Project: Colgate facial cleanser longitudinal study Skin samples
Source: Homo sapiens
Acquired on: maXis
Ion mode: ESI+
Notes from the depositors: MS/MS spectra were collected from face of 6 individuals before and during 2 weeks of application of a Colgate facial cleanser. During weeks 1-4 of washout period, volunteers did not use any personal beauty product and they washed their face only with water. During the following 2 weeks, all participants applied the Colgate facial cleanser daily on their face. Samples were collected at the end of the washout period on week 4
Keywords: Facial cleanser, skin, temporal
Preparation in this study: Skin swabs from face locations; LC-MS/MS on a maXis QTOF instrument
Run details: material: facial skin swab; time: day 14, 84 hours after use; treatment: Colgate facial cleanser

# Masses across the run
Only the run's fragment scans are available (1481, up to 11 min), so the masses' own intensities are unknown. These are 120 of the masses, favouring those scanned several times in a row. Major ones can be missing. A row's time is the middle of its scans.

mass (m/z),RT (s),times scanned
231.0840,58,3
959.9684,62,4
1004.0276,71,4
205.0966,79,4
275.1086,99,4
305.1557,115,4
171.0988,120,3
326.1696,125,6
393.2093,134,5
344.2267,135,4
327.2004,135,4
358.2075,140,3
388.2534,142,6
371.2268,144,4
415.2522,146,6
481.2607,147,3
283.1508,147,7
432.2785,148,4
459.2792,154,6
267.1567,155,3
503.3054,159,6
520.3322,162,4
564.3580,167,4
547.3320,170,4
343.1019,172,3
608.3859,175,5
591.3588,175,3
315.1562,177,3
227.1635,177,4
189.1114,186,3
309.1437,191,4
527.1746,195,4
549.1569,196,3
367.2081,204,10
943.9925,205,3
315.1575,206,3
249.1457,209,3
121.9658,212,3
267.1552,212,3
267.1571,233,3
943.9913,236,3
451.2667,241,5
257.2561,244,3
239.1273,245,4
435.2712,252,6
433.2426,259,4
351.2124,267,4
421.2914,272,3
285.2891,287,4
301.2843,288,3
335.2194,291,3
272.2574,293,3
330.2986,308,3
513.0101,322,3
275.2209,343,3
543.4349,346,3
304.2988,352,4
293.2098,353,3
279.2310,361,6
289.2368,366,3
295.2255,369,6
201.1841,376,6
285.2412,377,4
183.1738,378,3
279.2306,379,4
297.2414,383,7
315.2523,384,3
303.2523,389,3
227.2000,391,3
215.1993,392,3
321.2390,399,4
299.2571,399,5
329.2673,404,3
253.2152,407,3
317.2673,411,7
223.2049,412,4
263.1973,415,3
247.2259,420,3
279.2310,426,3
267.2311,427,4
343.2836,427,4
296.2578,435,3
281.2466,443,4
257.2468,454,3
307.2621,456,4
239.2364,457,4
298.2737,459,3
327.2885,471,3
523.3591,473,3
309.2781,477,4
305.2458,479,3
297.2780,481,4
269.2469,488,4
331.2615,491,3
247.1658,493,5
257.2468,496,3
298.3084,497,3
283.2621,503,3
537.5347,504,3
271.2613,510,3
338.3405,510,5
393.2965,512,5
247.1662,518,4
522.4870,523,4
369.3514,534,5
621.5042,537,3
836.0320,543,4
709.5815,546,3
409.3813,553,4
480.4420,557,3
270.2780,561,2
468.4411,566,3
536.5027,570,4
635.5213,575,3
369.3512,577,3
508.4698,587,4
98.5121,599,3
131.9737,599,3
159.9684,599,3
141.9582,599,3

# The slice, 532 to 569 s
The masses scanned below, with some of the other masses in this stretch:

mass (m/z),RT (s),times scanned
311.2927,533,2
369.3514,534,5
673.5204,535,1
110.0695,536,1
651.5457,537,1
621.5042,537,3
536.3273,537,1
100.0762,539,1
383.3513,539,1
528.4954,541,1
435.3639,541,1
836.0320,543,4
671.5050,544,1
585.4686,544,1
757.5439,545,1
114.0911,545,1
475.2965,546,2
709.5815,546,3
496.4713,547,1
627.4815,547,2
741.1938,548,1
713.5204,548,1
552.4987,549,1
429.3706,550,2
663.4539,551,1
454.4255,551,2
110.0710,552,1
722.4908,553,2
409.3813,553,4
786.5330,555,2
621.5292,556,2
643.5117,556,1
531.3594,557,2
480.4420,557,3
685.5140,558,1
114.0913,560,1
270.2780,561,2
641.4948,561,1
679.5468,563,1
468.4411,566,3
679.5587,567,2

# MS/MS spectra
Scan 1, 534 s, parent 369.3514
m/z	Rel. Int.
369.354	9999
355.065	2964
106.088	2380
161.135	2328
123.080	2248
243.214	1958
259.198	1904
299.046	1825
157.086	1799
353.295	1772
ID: Tentative composition C27H45+. A better scan would help confirm this. Some main peaks are unassigned, so the spectrum may be mixed.

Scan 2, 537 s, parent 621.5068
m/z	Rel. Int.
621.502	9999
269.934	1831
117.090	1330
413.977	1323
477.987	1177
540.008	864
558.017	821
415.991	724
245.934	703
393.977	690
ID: Not annotated.

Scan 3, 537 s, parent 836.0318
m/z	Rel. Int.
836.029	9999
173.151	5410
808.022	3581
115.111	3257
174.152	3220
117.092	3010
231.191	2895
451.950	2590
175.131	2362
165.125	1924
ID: Small ions: 117.092 C6H13O2+.

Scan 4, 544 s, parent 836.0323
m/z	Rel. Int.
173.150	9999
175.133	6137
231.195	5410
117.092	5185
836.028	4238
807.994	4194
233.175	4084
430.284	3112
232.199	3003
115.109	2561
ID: Small ions: 117.092 C6H13O2+.

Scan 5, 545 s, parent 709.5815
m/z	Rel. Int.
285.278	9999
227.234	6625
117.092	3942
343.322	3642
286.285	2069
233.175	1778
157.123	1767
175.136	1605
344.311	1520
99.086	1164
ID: Tentative composition C39H81O10+. A better scan would help confirm this.
Ranked candidates for C39H80O10 [M+H]+:
  CCCCCCCCCCCCOC(C)COC(C)COC(C)COC(C)COC(C)COC(C)COC(C)COC(C)COC(C)CO: 0.15
  something else: 0.85
Annotated peaks:
  157.123 = C9H17O2+
  233.175 = C12H25O4+
  285.278 = C18H37O2+
  343.322 = C21H43O3+

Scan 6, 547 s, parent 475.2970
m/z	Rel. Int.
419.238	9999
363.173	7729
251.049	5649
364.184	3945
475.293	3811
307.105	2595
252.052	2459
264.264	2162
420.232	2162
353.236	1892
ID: Tentative composition C28H44O4P+.

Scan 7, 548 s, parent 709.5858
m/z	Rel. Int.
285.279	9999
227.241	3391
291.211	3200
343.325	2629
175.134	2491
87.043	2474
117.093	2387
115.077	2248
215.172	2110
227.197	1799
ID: Tentative composition C39H81O10+. A better scan would help confirm this. Some main peaks are unassigned, so the spectrum may be mixed.

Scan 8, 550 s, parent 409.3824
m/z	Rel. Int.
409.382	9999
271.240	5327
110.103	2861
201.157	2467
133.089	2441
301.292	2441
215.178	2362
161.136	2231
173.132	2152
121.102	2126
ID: Tentative composition C30H49+. Some main peaks are unassigned, so the spectrum may be mixed.

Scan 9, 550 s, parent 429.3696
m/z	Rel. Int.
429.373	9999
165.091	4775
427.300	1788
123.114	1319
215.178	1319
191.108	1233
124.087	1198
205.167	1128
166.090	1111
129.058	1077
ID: Ion formula C29H49O2+; adduct and structure open. A better scan would help confirm this.

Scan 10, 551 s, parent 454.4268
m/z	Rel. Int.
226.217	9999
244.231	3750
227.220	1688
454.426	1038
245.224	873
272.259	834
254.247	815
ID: Ion C28H56NO3+, likely [M+H]+ of C28H55NO3; structure open. Class: Fatty Acyls.
Ranked candidates for C28H55NO3 [M+H]+:
  CCCCCCCCCCCCCC(=O)OCCNC(=O)CCCCCCCCCCC (in silico): 0.16
  N-dodecanoyl-N-(2-hydroxyethyl)tetradecanamide, CCCCCCCCCCCCCC(=O)N(CCO)C(=O)CCCCCCCCCCC: 0.04
  something else: 0.80
Annotated peaks:
  226.217 = C14H28NO+
  245.224 = C18H29+
  254.247 = C16H32NO+
  272.259 = C16H34NO2+
  454.426 = C28H56NO3+ (precursor)

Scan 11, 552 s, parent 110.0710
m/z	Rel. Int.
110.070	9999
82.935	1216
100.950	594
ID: Tentative composition C5H8N3+.

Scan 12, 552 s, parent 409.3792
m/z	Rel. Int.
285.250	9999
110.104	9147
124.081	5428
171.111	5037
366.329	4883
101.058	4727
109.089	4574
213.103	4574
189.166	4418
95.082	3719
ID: Tentative composition C30H49+. A better scan would help confirm this.

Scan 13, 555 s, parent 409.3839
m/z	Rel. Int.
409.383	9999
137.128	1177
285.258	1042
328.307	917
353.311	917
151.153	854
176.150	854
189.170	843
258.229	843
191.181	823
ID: Tentative composition C30H49+. A better scan would help confirm this.

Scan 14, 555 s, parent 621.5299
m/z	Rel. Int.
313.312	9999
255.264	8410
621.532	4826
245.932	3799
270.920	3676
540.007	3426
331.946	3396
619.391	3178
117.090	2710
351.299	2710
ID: Tentative composition C35H73O8+. A better scan would help confirm this.

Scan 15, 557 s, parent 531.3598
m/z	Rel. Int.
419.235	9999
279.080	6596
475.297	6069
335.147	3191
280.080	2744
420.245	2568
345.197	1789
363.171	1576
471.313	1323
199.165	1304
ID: Tentative composition C32H52O4P+. A better scan would help confirm this.
Ranked candidates for C32H51O4P [M+H]+:
  bis(2,4-ditert-butyl-6-methylphenyl) ethyl phosphate, CCOP(=O)(Oc1c(C)cc(C(C)(C)C)cc1C(C)(C)C)Oc1c(C)cc(C(C)(C)C)cc1C(C)(C)C: 0.10
  CC(C)(C)c1ccc(OP(=O)(O)Oc2c(C(C)(C)C)cc(C(C)(C)C)cc2C(C)(C)C)c(C(C)(C)C)c1: 0.03
  something else: 0.87
Annotated peaks:
  363.171 = C20H28O4P+
  419.235 = C24H36O4P+
  475.297 = C28H44O4P+ loss of C4H8

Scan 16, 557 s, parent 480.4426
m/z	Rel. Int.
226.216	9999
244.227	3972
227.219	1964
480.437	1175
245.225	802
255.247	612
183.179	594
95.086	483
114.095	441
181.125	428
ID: Ion formula C30H58NO3+; adduct and structure open.
Annotated peaks:
  95.086 = C7H11+
  226.216 = C14H28NO+
  244.227 = C14H30NO2+
  245.225 = C18H29+
  480.437 = C30H58NO3+ (precursor)

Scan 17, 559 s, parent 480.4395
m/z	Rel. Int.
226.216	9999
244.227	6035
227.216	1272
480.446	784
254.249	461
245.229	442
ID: Ion formula C30H58NO3+; adduct and structure open.
Annotated peaks:
  226.216 = C14H28NO+
  244.227 = C14H30NO2+
  254.249 = C16H32NO+
  480.446 = C30H58NO3+ (precursor)

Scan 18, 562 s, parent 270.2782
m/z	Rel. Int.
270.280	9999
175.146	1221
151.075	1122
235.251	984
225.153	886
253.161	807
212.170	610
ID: Tentative composition C17H36NO+. A better scan would help confirm this.

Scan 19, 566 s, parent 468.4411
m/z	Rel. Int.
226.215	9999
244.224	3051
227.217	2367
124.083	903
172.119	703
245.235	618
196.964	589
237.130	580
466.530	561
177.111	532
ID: Tentative composition C29H58NO3+. A better scan would help confirm this.
Annotated peaks:
  226.215 = C14H28NO+

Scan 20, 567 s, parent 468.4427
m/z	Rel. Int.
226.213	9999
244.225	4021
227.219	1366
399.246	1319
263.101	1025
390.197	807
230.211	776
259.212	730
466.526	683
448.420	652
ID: Tentative composition C29H58NO3+. A better scan would help confirm this. Some main peaks are unassigned, so the spectrum may be mixed.

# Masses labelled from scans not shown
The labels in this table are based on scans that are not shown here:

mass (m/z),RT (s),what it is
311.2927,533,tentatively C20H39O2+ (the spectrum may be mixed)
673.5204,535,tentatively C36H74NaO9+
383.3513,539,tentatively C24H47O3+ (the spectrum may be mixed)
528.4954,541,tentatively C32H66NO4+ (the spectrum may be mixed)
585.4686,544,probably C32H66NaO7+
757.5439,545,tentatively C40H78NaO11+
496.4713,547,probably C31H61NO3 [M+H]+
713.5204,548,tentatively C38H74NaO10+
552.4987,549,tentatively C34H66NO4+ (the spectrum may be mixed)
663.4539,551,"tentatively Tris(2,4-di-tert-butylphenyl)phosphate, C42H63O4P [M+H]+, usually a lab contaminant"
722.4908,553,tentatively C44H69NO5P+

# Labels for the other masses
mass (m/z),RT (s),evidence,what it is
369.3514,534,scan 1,tentatively C27H45+ (the spectrum may be mixed)
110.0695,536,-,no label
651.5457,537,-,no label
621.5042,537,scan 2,no label
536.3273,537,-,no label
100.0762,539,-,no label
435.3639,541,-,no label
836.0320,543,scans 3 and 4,no label
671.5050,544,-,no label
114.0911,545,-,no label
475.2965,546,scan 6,tentatively C28H44O4P+
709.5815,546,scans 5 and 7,tentatively C39H81O10+
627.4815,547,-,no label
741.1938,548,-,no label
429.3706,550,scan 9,probably C29H49O2+
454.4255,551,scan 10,probably C28H55NO3 [M+H]+
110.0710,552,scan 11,tentatively C5H8N3+
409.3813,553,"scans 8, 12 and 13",tentatively C30H49+ (the spectrum may be mixed)
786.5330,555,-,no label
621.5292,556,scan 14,tentatively C35H73O8+
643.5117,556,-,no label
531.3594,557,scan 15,tentatively C32H52O4P+
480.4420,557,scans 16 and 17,C30H58NO3+
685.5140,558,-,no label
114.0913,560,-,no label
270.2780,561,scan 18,tentatively C17H36NO+
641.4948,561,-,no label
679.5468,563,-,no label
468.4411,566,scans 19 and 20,tentatively C29H58NO3+
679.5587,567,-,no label